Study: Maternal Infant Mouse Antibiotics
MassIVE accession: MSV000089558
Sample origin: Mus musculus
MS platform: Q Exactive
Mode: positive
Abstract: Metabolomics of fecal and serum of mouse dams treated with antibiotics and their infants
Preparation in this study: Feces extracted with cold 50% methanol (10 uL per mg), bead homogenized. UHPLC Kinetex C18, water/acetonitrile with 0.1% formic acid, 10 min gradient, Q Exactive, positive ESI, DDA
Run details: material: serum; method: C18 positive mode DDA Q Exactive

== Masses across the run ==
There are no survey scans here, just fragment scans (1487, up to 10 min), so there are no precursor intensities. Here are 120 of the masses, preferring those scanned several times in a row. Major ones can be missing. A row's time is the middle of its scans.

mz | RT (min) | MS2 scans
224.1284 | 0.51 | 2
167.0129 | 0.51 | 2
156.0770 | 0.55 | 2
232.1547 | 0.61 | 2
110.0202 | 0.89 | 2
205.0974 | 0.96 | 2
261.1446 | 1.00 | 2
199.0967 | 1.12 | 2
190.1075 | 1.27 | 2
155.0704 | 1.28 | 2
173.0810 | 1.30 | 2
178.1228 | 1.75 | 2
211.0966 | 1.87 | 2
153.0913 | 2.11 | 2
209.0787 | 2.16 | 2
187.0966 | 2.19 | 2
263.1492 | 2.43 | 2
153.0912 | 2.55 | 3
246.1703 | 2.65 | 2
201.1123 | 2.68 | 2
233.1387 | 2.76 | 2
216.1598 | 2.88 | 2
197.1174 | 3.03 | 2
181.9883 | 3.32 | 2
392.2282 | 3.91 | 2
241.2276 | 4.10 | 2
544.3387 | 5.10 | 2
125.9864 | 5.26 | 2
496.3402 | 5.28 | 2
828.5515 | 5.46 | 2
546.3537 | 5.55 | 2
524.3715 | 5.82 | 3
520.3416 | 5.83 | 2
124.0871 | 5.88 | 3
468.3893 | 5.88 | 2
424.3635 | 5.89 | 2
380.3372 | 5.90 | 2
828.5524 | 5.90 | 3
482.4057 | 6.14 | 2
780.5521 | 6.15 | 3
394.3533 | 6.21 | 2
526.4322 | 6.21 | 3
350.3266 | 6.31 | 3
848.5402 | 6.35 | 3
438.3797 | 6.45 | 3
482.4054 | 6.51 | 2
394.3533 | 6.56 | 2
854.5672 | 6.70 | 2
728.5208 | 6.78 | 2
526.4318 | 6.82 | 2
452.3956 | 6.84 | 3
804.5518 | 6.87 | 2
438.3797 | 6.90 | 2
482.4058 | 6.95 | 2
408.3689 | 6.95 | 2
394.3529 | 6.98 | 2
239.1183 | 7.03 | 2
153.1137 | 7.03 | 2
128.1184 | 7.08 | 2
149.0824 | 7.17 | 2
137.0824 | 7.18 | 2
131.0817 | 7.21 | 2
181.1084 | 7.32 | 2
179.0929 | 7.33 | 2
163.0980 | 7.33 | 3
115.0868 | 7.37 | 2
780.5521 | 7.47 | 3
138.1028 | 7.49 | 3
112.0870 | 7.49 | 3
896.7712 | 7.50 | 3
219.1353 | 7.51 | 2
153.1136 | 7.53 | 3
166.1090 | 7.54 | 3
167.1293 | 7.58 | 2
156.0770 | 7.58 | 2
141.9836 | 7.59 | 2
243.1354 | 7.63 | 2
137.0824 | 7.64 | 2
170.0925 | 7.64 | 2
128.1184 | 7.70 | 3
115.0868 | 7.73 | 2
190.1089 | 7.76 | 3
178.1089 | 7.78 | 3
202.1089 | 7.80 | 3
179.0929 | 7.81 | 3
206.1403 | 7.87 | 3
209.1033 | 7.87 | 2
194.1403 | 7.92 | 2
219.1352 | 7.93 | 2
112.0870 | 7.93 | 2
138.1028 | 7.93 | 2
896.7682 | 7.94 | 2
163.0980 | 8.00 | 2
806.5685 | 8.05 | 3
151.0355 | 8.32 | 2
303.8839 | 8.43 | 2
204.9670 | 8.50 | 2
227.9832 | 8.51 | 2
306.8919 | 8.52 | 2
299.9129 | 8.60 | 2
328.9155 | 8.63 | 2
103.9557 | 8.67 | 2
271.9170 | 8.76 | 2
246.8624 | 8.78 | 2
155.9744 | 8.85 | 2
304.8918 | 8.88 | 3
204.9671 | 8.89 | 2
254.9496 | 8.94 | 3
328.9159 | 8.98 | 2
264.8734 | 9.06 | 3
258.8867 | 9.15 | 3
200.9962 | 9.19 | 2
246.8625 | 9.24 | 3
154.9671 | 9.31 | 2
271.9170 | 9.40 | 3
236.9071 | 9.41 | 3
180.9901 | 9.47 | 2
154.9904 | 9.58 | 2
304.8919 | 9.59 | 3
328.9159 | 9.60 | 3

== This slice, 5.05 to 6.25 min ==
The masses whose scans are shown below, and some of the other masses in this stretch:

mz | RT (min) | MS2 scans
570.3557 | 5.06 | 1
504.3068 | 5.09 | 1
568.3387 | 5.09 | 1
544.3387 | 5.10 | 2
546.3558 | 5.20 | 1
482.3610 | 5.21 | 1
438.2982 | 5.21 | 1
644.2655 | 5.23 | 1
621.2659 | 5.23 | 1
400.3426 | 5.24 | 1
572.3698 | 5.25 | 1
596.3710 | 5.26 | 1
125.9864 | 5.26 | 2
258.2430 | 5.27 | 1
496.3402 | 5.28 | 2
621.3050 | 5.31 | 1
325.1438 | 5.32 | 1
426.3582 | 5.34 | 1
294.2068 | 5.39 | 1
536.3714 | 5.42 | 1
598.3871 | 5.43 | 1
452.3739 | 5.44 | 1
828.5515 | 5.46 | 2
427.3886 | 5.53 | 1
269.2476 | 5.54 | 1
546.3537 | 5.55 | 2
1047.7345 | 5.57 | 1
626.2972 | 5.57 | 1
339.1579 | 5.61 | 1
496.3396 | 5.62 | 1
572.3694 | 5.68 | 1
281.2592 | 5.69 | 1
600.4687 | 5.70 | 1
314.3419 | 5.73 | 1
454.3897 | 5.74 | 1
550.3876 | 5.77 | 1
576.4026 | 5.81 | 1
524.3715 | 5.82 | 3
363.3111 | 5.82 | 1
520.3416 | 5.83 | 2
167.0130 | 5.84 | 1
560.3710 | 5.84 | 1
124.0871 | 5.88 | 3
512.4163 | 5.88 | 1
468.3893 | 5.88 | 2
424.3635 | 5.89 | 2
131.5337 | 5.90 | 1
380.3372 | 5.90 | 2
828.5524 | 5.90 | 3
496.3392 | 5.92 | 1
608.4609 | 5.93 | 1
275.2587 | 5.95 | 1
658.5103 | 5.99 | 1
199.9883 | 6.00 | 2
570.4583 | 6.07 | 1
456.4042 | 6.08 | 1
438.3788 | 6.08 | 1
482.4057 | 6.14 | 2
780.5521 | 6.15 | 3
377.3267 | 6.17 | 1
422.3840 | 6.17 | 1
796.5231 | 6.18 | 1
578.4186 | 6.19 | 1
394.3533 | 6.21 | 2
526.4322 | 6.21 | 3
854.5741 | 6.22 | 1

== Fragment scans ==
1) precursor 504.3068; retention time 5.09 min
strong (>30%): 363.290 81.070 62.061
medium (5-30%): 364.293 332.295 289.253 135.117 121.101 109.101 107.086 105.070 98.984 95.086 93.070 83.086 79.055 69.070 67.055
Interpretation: Tentatively the lipid LPE 20:3 (C25H46NO7P, [M+H]+). Estimated probability 0.55.
Peak formulas, by exact mass: 62.061: C2H8NO+ | 67.055: C5H7+ | 69.070: C5H9+ | 79.055: C6H7+ | 81.070: C6H9+ | 83.086: C6H11+ | 93.070: C7H9+ | 95.086: C7H11+ | 98.984: H4O4P+ | 105.070: C8H9+ | 107.086: C8H11+ | 109.101: C8H13+ | 121.101: C9H13+ | 135.117: C10H15+ | 289.253: C20H33O+ | 332.295: C22H38NO+ | 363.290: C23H39O3+

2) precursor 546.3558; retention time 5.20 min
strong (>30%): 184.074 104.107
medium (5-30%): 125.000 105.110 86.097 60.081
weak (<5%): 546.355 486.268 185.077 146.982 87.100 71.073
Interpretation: Likely the lipid LPC 20:3 (C28H52NO7P, [M+H]+). Estimated probability 0.70.
Peak formulas, by exact mass: 60.081: C3H10N+ | 86.097: C5H12N+ | 104.107: C5H14NO+ | 125.000: C2H6O4P+ | 184.074: C5H15NO4P+ | 546.355: C28H53NO7P+ precursor

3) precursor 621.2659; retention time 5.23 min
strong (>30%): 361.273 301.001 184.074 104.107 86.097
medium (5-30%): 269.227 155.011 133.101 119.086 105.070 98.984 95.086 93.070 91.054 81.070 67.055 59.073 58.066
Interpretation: By mass alone: 133.101 C10H13+, 119.086 C9H11+, 105.070 C8H9+, 104.107 C5H14NO+, 95.086 C7H11+, 93.070 C7H9+, 91.054 C7H7+, 86.097 C5H12N+, 81.070 C6H9+, 67.055 C5H7+, 58.066 C3H8N+. Possible markers: 104.107 (choline), 91.054 (benzyl or tropylium). Formula: undetermined. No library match.

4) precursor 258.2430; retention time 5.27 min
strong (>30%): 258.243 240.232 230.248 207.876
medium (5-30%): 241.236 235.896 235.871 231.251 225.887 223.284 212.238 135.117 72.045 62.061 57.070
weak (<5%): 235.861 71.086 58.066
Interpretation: Likely formula C15H31NO2 ([M+H]+, ion C15H32NO2+). Estimated probability 0.88.
Peak formulas, by exact mass: 57.070: C4H9+ | 58.066: C3H8N+ | 62.061: C2H8NO+ | 71.086: C5H11+ | 72.045: C3H6NO+ | 135.117: C10H15+ | 212.238: C14H30N+ | 230.248: C14H32NO+ | 240.232: C15H30NO+ | 258.243: C15H32NO2+ precursor
Possible structures for C15H31NO2 [M+H]+ (probability): CCCCCCCCCCCCN(C=O)CCO (in silico) 0.20 | other 0.80

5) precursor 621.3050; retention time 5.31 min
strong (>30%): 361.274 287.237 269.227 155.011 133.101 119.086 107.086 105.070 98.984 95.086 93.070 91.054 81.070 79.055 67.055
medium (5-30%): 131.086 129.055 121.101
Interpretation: Tentatively the lipid LPI 20:4 (C29H49O12P, [M+H]+). Estimated probability 0.63.
Peak formulas, by exact mass: 67.055: C5H7+ | 79.055: C6H7+ | 81.070: C6H9+ | 91.054: C7H7+ | 93.070: C7H9+ | 95.086: C7H11+ | 98.984: H4O4P+ | 105.070: C8H9+ | 107.086: C8H11+ | 119.086: C9H11+ | 121.101: C9H13+ | 129.055: C6H9O3+ | 131.086: C10H11+ | 133.101: C10H13+ | 155.011: C3H8O5P+ | 269.227: C20H29+ | 287.237: C20H31O+ | 361.274: C23H37O3+

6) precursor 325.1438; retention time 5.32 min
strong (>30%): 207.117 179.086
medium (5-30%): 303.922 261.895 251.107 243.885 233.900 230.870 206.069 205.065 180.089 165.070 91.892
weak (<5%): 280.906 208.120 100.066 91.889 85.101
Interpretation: Likely formula C20H20O4 ([M+H]+, ion C20H21O4+). A better scan would help confirm this. Estimated probability 0.91.
Peak formulas, by exact mass: 165.070: C13H9+ | 179.086: C14H11+ | 205.065: C15H9O+ | 207.117: C16H15+ | 251.107: C17H15O2+

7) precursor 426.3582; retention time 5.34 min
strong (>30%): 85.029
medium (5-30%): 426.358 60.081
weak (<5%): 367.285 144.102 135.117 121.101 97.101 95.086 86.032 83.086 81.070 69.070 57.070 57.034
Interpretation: Ion formula C25H48NO4+; adduct and structure open. Estimated probability 1.00. Likely class: Fatty Acyls.
Peak formulas, by exact mass: 60.081: C3H10N+ | 85.029: C4H5O2+ | 426.358: C25H48NO4+ precursor

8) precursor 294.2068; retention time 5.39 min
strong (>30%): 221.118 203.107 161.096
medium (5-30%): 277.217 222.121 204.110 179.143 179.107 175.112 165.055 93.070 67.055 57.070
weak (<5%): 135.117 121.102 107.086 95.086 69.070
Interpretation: Ion formula C17H28NO3+; adduct and structure open. Estimated probability 1.00.
Peak formulas, by exact mass: 57.070: C4H9+ | 67.055: C5H7+ | 69.070: C5H9+ | 93.070: C7H9+ | 95.086: C7H11+ | 107.086: C8H11+ | 121.102: C9H13+ | 135.117: C10H15+ | 161.096: C11H13O+ | 165.055: C9H9O3+ | 175.112: C12H15O+ | 179.107: C11H15O2+ | 179.143: C12H19O+ | 221.118: C13H17O3+

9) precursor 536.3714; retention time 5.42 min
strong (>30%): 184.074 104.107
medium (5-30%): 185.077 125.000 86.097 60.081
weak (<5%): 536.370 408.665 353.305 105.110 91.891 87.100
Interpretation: [M+H]+ of LPC 19:1, C27H54NO7P (rule-based lipid annotation).
Peak formulas, by exact mass: 60.081: C3H10N+ | 86.097: C5H12N+ | 104.107: C5H14NO+ | 125.000: C2H6O4P+ | 184.074: C5H15NO4P+ | 536.370: C27H55NO7P+ precursor

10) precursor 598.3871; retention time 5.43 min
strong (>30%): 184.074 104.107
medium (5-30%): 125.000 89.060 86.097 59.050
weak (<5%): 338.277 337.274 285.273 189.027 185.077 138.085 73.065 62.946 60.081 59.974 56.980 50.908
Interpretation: LPC 24:5, C32H56NO7P, [M+H]+; lysophosphatidylcholine by its class-specific fragments.
Peak formulas, by exact mass: 59.050: C3H7O+ | 86.097: C5H12N+ | 104.107: C5H14NO+ | 125.000: C2H6O4P+ | 184.074: C5H15NO4P+ | 337.274: C21H37O3+

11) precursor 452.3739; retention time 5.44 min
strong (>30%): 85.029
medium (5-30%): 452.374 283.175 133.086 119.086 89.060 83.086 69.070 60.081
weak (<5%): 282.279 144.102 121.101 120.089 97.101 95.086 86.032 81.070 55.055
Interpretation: Ion formula C27H50NO4+; adduct and structure open. Estimated probability 1.00.
Peak formulas, by exact mass: 60.081: C3H10N+ | 69.070: C5H9+ | 83.086: C6H11+ | 85.029: C4H5O2+ | 95.086: C7H11+ | 97.101: C7H13+ | 119.086: C9H11+ | 144.102: C7H14NO2+ | 452.374: C27H50NO4+ precursor

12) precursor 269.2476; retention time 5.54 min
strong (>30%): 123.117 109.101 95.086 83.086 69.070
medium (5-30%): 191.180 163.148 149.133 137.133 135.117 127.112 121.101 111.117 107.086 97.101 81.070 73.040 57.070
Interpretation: Likely formula C17H32O2 ([M+H]+, ion C17H33O2+). Estimated probability 0.86.
Peak formulas, by exact mass: 57.070: C4H9+ | 69.070: C5H9+ | 81.070: C6H9+ | 83.086: C6H11+ | 95.086: C7H11+ | 97.101: C7H13+ | 107.086: C8H11+ | 109.101: C8H13+ | 111.117: C8H15+ | 121.101: C9H13+ | 123.117: C9H15+ | 127.112: C8H15O+ | 135.117: C10H15+ | 137.133: C10H17+ | 191.180: C14H23+
Possible structures for C17H32O2 [M+H]+ (probability): CC(O)CC1C(C)(O)CCC2C(C)(C)CCCC21C 0.16 | other 0.84

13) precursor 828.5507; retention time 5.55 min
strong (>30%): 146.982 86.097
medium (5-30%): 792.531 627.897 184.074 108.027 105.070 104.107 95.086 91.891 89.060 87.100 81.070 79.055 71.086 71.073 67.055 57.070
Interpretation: Tentatively the lipid PC 38:6 (C46H80NO8P, [M+Na]+). Estimated probability 0.56.
Peak formulas, by exact mass: 57.070: C4H9+ | 67.055: C5H7+ | 71.086: C5H11+ | 79.055: C6H7+ | 81.070: C6H9+ | 86.097: C5H12N+ | 95.086: C7H11+ | 104.107: C5H14NO+ | 105.070: C8H9+ | 146.982: C2H5NaO4P+

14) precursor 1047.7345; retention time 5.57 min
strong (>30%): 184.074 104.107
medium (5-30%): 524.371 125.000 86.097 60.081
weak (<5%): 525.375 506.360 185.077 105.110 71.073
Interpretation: Ion formula C52H109N2O14P2+; adduct and structure open. Estimated probability 0.99.
Peak formulas, by exact mass: 60.081: C3H10N+ | 86.097: C5H12N+ | 104.107: C5H14NO+ | 125.000: C2H6O4P+ | 184.074: C5H15NO4P+

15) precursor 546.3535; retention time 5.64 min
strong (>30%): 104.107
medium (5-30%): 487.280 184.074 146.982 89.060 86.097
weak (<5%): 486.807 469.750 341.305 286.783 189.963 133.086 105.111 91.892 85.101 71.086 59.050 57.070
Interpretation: LPC 18:0, C26H54NO7P, [M+Na]+ (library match). The spectrum gives chain length, not branching or attachment site.
Peak formulas, by exact mass: 57.070: C4H9+ | 71.086: C5H11+ | 85.101: C6H13+ | 86.097: C5H12N+ | 104.107: C5H14NO+ | 146.982: C2H5NaO4P+ | 341.305: C21H41O3+ | 487.280: C23H45NaO7P+

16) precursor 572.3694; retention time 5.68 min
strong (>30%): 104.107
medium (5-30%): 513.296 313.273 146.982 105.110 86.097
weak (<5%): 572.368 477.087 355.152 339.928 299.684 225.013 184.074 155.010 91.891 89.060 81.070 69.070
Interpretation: Likely formula C28H56NO7P ([M+Na]+, ion C28H56NNaO7P+). Estimated probability 0.94.
Peak formulas, by exact mass: 86.097: C5H12N+ | 104.107: C5H14NO+ | 146.982: C2H5NaO4P+ | 313.273: C19H37O3+ | 513.296: C25H47NaO7P+ | 572.368: C28H56NNaO7P+ precursor

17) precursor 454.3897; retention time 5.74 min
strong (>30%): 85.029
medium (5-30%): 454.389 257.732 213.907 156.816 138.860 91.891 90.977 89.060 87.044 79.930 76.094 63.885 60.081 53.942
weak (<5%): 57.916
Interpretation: Ion formula C27H52NO4+; adduct and structure open. A better scan would help confirm this. Estimated probability 0.95.
Peak formulas, by exact mass: 60.081: C3H10N+ | 85.029: C4H5O2+ | 87.044: C4H7O2+ | 454.389: C27H52NO4+ precursor

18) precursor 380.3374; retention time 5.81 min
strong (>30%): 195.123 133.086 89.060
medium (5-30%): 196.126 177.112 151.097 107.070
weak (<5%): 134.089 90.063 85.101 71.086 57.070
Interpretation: [M+NH4]+ of C20H42O5; a weak lead is 3,6,9,12-Tetraoxatetracosan-1-ol, CCCCCCCCCCCCOCCOCCOCCOCCO or something close to it. Estimated probability 0.69. Likely class: Organooxygen compounds.
Peak formulas, by exact mass: 107.070: C4H11O3+ | 151.097: C6H15O4+ | 195.123: C8H19O5+

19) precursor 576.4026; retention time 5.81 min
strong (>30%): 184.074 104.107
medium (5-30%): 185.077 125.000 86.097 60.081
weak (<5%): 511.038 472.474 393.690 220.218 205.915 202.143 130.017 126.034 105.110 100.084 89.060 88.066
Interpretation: LPC 22:2, C30H58NO7P, [M+H]+; lysophosphatidylcholine by its class-specific fragments. Double-bond position and branching are not determined.
Peak formulas, by exact mass: 60.081: C3H10N+ | 86.097: C5H12N+ | 104.107: C5H14NO+ | 125.000: C2H6O4P+ | 184.074: C5H15NO4P+

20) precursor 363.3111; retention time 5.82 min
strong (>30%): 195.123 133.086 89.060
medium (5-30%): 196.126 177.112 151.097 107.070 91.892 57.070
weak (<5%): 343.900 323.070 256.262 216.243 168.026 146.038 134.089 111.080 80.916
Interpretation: Comes out with scan 18, and the two masses fit one molecule, C20H42O5, as [M+NH4]+ there and [M+H]+ here. So this ion is probably C20H43O5+.
Peak formulas, by exact mass: 57.070: C4H9+ | 107.070: C4H11O3+ | 151.097: C6H15O4+ | 195.123: C8H19O5+

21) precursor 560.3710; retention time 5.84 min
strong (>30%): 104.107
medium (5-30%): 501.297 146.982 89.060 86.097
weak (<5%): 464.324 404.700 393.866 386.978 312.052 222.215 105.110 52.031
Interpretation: Likely the lipid LPC 19:0 (C27H56NO7P, [M+Na]+). Estimated probability 0.86.
Peak formulas, by exact mass: 86.097: C5H12N+ | 104.107: C5H14NO+ | 146.982: C2H5NaO4P+ | 501.297: C24H47NaO7P+

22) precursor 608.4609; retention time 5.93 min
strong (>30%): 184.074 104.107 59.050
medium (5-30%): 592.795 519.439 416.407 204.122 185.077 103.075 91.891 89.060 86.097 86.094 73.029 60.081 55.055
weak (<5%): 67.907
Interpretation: By mass alone: 104.107 C5H14NO+, 103.075 C5H11O2+, 89.060 C4H9O2+, 86.097 C5H12N+, 73.029 C3H5O2+, 60.081 C3H10N+, 59.050 C3H7O+. Possible markers: 104.107 (choline), 89.060 (polyethylene glycol unit). Formula: undetermined. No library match.

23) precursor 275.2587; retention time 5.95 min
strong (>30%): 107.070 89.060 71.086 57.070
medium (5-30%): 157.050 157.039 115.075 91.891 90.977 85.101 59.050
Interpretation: [M+H]+ of C16H34O3; a weak lead is 2-(2-dodecoxyethoxy)ethanol, CCCCCCCCCCCCOCCOCCO or something close to it. Estimated probability 0.62.
Peak formulas, by exact mass: 57.070: C4H9+ | 59.050: C3H7O+ | 71.086: C5H11+ | 85.101: C6H13+ | 107.070: C4H11O3+ | 115.075: C6H11O2+

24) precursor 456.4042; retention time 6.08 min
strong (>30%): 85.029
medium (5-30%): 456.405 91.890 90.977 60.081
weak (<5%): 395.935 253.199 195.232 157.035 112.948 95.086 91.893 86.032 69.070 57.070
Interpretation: Ion formula C27H54NO4+; adduct and structure open. Estimated probability 1.00.
Peak formulas, by exact mass: 60.081: C3H10N+ | 85.029: C4H5O2+ | 456.405: C27H54NO4+ precursor

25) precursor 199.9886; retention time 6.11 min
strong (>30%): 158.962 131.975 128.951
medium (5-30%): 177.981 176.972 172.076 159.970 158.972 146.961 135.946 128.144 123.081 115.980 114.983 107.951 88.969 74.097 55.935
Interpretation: Likely inorganic or metal-containing ion. Estimated probability 0.80.

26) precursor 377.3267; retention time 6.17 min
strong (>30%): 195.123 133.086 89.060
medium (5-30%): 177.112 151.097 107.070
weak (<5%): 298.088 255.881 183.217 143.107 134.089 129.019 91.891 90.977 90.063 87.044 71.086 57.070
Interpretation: Likely formula C21H44O5 ([M+H]+, ion C21H45O5+). Estimated probability 0.98.
Peak formulas, by exact mass: 107.070: C4H11O3+ | 151.097: C6H15O4+ | 195.123: C8H19O5+
Possible structures for C21H44O5 [M+H]+ (probability): 2-[2-[2-(2-tridecoxyethoxy)ethoxy]ethoxy]ethanol, CCCCCCCCCCCCCOCCOCCOCCOCCO 0.46 | 2-[2-[2-[2-(11-methyldodecoxy)ethoxy]ethoxy]ethoxy]ethanol, CC(C)CCCCCCCCCCOCCOCCOCCOCCO 0.03 | other 0.51

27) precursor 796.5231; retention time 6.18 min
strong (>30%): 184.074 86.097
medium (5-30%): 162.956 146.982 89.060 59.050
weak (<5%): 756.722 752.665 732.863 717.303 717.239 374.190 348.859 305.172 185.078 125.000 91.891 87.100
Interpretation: By mass alone: 89.060 C4H9O2+, 86.097 C5H12N+, 59.050 C3H7O+. Formula: undetermined. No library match.

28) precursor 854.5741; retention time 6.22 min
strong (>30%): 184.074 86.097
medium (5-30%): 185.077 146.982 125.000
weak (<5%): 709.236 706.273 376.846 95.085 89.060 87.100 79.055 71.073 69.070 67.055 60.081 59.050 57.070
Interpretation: [M+H]+ of PC 42:10, C50H80NO8P. Estimated probability 0.95.
Peak formulas, by exact mass: 86.097: C5H12N+ | 125.000: C2H6O4P+ | 184.074: C5H15NO4P+

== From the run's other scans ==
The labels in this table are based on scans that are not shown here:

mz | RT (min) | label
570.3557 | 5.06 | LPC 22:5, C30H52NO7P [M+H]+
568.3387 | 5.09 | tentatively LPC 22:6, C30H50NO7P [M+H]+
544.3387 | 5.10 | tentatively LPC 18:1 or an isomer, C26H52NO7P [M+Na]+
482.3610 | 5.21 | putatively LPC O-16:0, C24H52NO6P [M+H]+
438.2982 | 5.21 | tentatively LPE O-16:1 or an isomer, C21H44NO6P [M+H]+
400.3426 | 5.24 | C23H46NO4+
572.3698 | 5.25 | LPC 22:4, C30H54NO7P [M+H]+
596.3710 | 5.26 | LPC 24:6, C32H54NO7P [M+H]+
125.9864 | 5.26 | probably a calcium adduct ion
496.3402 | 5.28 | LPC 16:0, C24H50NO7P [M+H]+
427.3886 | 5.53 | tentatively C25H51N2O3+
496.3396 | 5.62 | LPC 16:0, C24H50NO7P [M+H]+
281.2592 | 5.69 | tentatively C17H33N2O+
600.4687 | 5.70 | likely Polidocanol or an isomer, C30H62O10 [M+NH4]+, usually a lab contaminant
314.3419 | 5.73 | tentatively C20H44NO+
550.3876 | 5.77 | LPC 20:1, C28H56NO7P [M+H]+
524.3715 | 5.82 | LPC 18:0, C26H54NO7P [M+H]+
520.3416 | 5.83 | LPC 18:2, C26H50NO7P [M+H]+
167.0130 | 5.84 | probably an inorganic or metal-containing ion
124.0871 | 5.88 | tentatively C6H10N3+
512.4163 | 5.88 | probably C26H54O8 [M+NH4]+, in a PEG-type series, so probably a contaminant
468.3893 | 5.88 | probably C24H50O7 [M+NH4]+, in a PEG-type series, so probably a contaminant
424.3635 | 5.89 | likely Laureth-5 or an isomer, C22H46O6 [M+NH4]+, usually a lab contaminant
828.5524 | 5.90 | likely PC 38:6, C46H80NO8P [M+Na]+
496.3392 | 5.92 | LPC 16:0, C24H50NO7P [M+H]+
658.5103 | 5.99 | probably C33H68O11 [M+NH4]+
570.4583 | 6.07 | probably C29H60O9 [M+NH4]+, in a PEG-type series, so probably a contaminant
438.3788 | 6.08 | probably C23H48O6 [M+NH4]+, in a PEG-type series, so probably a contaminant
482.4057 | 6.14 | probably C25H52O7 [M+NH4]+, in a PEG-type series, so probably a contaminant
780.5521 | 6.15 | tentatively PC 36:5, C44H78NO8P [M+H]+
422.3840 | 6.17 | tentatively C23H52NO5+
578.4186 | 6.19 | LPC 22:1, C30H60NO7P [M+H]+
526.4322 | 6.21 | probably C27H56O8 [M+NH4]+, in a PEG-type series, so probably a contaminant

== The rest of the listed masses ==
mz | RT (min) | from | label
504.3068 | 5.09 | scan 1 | tentatively LPE 20:3, C25H46NO7P [M+H]+
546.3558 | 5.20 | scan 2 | likely LPC 20:3, C28H52NO7P [M+H]+
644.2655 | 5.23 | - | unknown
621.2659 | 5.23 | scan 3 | unknown
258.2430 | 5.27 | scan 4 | probably C15H31NO2 [M+H]+
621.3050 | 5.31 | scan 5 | tentatively LPI 20:4, C29H49O12P [M+H]+
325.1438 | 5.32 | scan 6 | probably C20H20O4 [M+H]+
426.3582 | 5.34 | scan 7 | C25H48NO4+
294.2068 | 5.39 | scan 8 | C17H28NO3+
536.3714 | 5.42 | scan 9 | LPC 19:1, C27H54NO7P [M+H]+
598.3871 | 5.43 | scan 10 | LPC 24:5, C32H56NO7P [M+H]+
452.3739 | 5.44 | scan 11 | C27H50NO4+
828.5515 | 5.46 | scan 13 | tentatively PC 38:6, C46H80NO8P [M+Na]+
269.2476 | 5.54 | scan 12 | probably C17H32O2 [M+H]+
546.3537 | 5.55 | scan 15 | putatively LPC 18:0, C26H54NO7P [M+Na]+
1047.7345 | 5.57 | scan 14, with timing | probably [2M+H]+ of the molecule that gives 546.3537 (putatively LPC 18:0)
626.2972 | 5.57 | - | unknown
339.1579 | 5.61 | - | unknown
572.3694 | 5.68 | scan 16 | probably C28H56NO7P [M+Na]+
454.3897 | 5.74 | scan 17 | probably C27H52NO4+
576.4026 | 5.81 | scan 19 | LPC 22:2, C30H58NO7P [M+H]+
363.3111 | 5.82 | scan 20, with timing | probably [M+H]+ of the molecule that gives 380.3372 (tentatively 3,6,9,12-Tetraoxatetracosan-1-ol or an isomer), usually a lab contaminant
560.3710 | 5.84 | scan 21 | likely LPC 19:0, C27H56NO7P [M+Na]+
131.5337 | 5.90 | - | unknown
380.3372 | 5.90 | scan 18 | tentatively 3,6,9,12-Tetraoxatetracosan-1-ol or an isomer, C20H42O5 [M+NH4]+, usually a lab contaminant
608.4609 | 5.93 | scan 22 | unknown
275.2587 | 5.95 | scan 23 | tentatively 2-(2-dodecoxyethoxy)ethanol or an isomer, C16H34O3 [M+H]+, usually a lab contaminant
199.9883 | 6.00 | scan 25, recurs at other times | probably an inorganic or metal-containing ion (perhaps background, or a peak's tail)
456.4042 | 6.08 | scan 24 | C27H54NO4+
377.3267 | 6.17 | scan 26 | probably C21H44O5 [M+H]+
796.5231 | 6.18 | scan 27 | unknown
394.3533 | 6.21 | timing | probably [M+NH4]+ of the molecule that gives 377.3267 (C21H44O5)
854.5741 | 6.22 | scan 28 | PC 42:10, C50H80NO8P [M+H]+

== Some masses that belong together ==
- At 5.55 min, 2 masses probably come from one molecule, putatively LPC 18:0 (C26H54NO7P): 546.3537 [M+Na]+ and 1047.7345 [2M+H]+.
- At 5.90 min, 2 masses probably come from one molecule, tentatively 3,6,9,12-Tetraoxatetracosan-1-ol or an isomer (C20H42O5), usually a lab contaminant: 380.3372 [M+NH4]+ and 363.3111 [M+H]+.
- At 6.17 min, 2 masses probably come from one molecule, C21H44O5: 377.3267 [M+H]+ and 394.3533 [M+NH4]+.